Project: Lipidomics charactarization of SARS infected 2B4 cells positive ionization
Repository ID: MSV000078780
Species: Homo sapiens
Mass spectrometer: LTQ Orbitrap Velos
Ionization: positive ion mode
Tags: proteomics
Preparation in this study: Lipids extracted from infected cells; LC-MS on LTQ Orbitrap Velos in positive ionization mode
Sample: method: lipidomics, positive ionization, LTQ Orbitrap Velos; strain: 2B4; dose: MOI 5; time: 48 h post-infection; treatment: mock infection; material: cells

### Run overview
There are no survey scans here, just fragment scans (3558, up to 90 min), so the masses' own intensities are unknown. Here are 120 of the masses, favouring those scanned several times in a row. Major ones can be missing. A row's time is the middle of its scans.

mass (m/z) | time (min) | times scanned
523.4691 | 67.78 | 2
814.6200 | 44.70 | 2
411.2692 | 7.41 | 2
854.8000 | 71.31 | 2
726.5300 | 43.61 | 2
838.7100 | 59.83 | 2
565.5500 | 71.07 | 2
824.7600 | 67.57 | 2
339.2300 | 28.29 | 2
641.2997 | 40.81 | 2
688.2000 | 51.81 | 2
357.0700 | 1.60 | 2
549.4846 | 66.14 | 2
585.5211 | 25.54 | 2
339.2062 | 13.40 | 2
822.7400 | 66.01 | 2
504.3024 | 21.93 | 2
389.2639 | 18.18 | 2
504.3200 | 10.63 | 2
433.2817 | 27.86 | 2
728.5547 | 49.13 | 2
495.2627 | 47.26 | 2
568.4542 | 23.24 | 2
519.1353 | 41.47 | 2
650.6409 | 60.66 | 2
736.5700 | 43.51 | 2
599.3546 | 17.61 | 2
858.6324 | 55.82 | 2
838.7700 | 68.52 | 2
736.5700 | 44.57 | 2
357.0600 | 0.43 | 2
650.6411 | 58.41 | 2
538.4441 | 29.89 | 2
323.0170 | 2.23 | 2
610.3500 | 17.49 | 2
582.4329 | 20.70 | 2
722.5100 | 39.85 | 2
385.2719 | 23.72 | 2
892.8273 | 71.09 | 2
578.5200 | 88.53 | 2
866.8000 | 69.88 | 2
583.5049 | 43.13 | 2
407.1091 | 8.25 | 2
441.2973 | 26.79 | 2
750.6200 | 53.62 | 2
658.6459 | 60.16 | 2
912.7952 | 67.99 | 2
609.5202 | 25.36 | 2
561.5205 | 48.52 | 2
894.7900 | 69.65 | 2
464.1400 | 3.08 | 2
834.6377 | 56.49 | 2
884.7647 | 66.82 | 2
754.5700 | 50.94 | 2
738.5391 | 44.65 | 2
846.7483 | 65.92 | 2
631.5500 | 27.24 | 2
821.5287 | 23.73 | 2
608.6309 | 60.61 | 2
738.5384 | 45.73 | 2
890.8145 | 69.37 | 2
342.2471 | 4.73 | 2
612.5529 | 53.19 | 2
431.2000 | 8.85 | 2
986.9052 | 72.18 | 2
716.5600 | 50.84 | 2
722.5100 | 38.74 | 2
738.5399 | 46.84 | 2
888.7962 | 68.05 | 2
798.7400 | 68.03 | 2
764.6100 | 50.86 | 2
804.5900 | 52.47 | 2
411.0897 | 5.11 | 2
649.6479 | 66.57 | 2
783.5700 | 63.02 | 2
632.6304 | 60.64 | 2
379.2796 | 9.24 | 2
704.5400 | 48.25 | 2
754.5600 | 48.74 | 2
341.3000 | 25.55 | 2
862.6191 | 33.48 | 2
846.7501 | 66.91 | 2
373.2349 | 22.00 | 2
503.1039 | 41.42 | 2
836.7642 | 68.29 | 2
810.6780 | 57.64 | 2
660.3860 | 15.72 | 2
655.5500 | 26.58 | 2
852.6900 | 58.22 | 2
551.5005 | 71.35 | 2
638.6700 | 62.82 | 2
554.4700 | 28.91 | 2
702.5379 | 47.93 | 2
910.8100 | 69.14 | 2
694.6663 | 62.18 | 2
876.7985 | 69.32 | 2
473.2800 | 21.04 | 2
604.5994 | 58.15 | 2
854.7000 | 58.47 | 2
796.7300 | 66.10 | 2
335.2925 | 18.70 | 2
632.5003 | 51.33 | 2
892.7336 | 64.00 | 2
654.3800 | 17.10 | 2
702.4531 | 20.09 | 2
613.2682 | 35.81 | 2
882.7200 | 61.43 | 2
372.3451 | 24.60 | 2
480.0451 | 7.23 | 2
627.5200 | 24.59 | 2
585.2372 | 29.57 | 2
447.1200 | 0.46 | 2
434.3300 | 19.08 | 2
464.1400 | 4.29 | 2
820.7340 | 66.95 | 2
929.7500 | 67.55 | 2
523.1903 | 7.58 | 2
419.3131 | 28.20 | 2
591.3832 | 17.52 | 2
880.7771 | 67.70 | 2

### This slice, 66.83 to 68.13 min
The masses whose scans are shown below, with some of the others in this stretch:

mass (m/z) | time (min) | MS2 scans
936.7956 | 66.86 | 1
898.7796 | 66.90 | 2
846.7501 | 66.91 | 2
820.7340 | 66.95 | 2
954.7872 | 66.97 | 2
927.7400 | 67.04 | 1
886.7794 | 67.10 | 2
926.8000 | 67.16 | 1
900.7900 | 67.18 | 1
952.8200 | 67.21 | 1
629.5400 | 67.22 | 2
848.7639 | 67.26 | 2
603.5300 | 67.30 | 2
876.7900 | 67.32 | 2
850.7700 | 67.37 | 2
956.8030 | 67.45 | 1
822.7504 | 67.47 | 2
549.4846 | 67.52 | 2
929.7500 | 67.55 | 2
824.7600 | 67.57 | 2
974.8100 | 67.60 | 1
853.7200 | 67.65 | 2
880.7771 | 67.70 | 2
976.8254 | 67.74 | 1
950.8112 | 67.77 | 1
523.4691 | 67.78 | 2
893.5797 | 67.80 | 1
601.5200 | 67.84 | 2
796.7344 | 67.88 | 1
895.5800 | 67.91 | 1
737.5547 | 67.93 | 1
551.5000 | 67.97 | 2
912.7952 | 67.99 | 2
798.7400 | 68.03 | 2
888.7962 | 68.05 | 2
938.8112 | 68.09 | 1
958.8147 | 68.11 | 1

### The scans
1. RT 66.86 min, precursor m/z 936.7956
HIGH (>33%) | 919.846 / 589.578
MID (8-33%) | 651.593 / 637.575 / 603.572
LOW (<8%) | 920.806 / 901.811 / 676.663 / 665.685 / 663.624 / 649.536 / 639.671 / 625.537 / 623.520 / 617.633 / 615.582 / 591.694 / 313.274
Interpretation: Best ion formula, uncertain: C60H106NO6+. Much of the strong signal is not assigned to this ion.

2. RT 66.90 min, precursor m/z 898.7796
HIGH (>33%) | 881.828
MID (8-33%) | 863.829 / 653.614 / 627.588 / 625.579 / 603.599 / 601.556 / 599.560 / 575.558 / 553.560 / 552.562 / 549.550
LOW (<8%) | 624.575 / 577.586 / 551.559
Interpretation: Best ion formula, uncertain: C57H104NO6+. A better scan would help confirm this.

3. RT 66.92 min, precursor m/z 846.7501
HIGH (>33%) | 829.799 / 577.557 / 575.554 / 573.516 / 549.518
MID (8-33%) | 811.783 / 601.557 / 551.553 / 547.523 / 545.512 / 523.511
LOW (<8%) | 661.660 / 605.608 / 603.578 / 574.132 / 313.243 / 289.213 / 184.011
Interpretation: Best ion formula, uncertain: C53H100NO6+.

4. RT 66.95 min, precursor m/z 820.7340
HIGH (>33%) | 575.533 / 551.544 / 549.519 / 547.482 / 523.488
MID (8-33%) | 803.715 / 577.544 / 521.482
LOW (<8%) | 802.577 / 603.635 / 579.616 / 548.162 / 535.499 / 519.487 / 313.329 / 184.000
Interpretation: Best ion formula, uncertain: C51H98NO6+.

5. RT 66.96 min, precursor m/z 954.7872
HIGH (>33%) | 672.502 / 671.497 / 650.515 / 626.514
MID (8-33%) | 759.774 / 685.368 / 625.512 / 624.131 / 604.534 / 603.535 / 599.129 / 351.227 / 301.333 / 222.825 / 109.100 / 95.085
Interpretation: Fragments with one fitting formula: 109.100 C8H13+, 95.085 C7H11+.

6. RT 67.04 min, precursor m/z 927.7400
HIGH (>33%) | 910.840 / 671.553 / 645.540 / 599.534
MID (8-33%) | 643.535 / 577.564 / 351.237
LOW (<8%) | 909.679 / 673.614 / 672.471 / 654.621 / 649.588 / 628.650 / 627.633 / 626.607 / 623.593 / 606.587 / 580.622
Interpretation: Best ion formula, uncertain: C59H100NaO6+.
Peak formulas, by exact mass: 671.553: C41H76NaO5+; 623.593: C40H79O4+; 599.534: C38H72NaO3+

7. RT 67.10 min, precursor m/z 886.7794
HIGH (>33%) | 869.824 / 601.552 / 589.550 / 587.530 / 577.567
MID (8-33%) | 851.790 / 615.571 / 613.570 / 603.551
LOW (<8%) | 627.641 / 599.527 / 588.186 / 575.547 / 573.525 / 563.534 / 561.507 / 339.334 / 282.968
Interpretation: Best ion formula, uncertain: C56H104NO6+. A better scan would help confirm this.

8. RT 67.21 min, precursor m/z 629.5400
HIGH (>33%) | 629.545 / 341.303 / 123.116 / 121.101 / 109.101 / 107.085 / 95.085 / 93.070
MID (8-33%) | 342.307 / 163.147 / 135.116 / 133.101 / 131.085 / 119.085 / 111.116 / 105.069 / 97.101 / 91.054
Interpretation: Fragments with one fitting formula: 163.147 C12H19+, 135.116 C10H15+, 133.101 C10H13+, 131.085 C10H11+, 123.116 C9H15+, 121.101 C9H13+, 119.085 C9H11+, 111.116 C8H15+, 109.101 C8H13+, 107.085 C8H11+, 105.069 C8H9+, 97.101 C7H13+, 95.085 C7H11+, 93.070 C7H9+, 91.054 C7H7+.

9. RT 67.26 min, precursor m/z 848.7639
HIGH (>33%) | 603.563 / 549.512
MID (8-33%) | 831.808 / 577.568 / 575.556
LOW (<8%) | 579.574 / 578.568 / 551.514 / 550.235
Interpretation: Composition C53H102NO6+; not identified further. A better scan would help confirm this.

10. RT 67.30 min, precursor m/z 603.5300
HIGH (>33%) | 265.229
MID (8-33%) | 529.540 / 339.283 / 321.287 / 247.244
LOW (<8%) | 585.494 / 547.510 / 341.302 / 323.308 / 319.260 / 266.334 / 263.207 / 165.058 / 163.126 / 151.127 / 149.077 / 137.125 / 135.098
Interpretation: Best ion formula, uncertain: C39H71O4+. A better scan would help confirm this. Much of the strong signal is not assigned to this ion.

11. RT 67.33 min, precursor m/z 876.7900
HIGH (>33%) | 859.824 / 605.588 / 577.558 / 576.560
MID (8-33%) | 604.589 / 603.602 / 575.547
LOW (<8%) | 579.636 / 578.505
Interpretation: Best ion formula, uncertain: C55H104NO6+. The selected precursor is its M+2 isotope peak.

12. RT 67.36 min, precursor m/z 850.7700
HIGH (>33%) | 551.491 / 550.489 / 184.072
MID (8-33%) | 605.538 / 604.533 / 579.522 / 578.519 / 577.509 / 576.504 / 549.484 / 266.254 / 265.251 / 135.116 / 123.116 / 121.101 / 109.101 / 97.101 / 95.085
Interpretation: Fragments with one fitting formula: 135.116 C10H15+, 123.116 C9H15+, 121.101 C9H13+, 109.101 C8H13+, 97.101 C7H13+, 95.085 C7H11+.

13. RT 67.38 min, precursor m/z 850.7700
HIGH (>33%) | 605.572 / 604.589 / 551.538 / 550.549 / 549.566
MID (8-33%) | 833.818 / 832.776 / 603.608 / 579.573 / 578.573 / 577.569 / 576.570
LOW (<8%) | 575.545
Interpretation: Best ion formula, uncertain: C53H102NO6+. The selected precursor is its M+2 isotope peak.

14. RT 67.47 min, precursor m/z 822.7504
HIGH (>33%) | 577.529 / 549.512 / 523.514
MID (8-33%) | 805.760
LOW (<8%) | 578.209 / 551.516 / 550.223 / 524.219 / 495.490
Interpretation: Composition C51H100NO6+; not identified further. A better scan would help confirm this.

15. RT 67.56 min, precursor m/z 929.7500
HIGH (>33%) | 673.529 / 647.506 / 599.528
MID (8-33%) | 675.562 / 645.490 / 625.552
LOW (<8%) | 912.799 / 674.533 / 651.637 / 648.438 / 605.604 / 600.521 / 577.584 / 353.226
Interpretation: Composition C59H102NaO6+; not identified further. A better scan would help confirm this.

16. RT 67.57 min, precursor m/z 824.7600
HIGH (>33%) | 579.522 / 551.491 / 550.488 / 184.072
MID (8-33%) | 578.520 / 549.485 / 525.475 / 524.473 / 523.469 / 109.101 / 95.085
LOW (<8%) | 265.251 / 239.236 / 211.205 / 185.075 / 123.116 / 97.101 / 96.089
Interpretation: Fragments with one fitting formula: 123.116 C9H15+, 109.101 C8H13+, 97.101 C7H13+, 95.085 C7H11+.

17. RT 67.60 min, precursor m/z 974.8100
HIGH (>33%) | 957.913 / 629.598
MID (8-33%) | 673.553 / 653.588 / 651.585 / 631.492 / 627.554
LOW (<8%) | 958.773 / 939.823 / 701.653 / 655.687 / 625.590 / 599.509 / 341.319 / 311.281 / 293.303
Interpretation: Best ion formula, uncertain: C63H108NO6+. Class: Glycerolipids.
Peak formulas, by exact mass: 673.553: C46H73O3+; 653.588: C47H75N+•; 651.585: C48H75+; 631.492: C39H67O6+; 629.598: C46H77+; 627.554: C38H75O6+; 341.319: C25H41+

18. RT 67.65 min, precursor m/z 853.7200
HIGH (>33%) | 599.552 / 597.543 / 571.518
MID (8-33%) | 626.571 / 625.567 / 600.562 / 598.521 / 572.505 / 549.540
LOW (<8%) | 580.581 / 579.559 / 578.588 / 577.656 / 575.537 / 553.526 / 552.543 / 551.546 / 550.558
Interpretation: Composition C53H98NaO6+; not identified further. A better scan would help confirm this.

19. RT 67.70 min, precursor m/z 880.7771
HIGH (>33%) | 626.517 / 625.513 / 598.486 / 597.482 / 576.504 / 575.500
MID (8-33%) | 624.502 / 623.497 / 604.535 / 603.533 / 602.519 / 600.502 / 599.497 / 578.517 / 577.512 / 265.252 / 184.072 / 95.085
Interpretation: Fragments with one fitting formula: 95.085 C7H11+.

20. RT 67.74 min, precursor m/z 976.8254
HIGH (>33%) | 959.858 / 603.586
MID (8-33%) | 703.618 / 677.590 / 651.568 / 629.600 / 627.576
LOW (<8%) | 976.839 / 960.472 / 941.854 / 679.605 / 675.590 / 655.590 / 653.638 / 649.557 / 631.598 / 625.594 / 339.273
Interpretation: Best ion formula, uncertain: C63H110NO6+. Much of the strong signal is not assigned to this ion.

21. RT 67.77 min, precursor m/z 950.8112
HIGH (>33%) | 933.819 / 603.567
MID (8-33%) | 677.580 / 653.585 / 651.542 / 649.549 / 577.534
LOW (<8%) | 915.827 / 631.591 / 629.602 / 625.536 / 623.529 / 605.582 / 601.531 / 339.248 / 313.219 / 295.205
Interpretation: Composition C61H108NO6+; not identified further. A better scan would help confirm this.
Peak formulas, by exact mass: 653.585: C44H77O3+; 651.542: C39H73NO6+•; 603.567: C40H75O3+; 577.534: C41H69O+

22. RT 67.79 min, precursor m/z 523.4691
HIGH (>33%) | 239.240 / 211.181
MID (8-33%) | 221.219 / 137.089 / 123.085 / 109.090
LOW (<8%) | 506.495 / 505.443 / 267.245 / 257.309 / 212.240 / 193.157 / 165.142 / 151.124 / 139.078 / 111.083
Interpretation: Composition C33H63O4+; not identified further. A better scan would help confirm this.

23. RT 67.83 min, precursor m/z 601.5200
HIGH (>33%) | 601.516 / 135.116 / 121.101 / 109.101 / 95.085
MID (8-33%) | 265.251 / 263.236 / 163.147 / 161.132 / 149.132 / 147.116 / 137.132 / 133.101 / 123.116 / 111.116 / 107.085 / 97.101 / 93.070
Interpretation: Fragments with one fitting formula: 163.147 C12H19+, 161.132 C12H17+, 149.132 C11H17+, 147.116 C11H15+, 137.132 C10H17+, 135.116 C10H15+, 133.101 C10H13+, 123.116 C9H15+, 121.101 C9H13+, 111.116 C8H15+, 109.101 C8H13+, 107.085 C8H11+, 97.101 C7H13+, 95.085 C7H11+, 93.070 C7H9+. Candidate ion formulas, none certain: C36H73O4S+, score 0.11.

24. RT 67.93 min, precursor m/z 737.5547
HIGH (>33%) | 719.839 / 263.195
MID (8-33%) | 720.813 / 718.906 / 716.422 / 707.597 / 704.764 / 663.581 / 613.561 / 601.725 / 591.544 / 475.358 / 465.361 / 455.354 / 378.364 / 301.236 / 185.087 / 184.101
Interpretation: Best ion formula, uncertain: C42H78N2O6P+. A better scan would help confirm this.

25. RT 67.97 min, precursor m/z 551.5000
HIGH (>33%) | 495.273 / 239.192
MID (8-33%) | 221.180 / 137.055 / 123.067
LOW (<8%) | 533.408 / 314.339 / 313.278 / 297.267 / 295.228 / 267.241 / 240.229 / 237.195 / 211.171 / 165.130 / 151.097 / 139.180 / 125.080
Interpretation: Composition C35H67O4+; not identified further. A better scan would help confirm this.

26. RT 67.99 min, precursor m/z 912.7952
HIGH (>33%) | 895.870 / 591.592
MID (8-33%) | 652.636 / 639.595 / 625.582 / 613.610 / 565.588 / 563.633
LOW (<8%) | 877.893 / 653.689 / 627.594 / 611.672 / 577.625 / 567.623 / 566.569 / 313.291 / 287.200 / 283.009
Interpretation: Best ion formula, uncertain: C58H106NO6+.

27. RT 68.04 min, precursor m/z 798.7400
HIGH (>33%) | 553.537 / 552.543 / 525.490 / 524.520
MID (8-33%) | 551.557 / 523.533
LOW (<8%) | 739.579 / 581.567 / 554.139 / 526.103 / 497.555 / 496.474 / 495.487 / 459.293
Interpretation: Best ion formula, uncertain: C49H98NO6+. The selected precursor is its M+2 isotope peak.

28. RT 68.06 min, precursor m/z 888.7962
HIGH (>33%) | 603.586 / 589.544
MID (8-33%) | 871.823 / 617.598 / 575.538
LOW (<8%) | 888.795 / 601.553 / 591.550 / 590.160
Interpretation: Best ion formula, uncertain: C56H106NO6+.

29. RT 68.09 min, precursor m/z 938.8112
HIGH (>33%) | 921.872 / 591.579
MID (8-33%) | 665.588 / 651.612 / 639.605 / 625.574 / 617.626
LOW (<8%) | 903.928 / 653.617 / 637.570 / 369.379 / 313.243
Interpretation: Best ion formula, uncertain: C60H108NO6+. Much of the strong signal is not assigned to this ion.

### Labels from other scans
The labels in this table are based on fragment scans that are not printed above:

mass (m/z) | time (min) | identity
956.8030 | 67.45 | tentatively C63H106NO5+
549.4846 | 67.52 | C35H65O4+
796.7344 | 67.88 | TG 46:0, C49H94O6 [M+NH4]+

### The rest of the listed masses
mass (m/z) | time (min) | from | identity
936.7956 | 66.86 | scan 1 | tentatively C60H106NO6+ (the spectrum may be mixed)
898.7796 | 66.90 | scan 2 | tentatively C57H104NO6+
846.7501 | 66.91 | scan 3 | tentatively C53H100NO6+
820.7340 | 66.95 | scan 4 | tentatively C51H98NO6+
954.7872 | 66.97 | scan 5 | not assigned
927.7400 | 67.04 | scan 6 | tentatively C59H100NaO6+
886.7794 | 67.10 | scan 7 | tentatively C56H104NO6+
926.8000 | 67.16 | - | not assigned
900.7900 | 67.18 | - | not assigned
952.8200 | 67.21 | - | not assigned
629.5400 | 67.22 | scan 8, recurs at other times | not assigned (perhaps background, or a peak's tail)
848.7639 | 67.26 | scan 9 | probably C53H102NO6+
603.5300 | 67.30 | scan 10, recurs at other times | tentatively C39H71O4+ (the spectrum may be mixed) (perhaps background, or a peak's tail)
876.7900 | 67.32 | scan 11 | perhaps an isotope peak of C55H104NO6+
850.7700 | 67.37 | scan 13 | perhaps an isotope peak of C53H102NO6+
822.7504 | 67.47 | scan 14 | probably C51H100NO6+
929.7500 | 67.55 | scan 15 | probably C59H102NaO6+
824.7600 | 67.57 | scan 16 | not assigned
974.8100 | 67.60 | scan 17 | tentatively C63H108NO6+
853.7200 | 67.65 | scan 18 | probably C53H98NaO6+
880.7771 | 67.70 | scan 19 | not assigned
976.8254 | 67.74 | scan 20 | tentatively C63H110NO6+ (the spectrum may be mixed)
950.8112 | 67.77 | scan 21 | probably C61H108NO6+
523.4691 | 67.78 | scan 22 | probably C33H63O4+
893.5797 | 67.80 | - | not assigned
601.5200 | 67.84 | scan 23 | not assigned
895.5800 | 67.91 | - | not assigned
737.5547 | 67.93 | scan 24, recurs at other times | tentatively C42H78N2O6P+ (perhaps background, or a peak's tail)
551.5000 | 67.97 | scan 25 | probably C35H67O4+
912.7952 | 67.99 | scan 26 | tentatively C58H106NO6+
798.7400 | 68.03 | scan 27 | perhaps an isotope peak of C49H98NO6+
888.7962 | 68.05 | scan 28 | tentatively C56H106NO6+
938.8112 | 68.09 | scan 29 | tentatively C60H108NO6+ (the spectrum may be mixed)
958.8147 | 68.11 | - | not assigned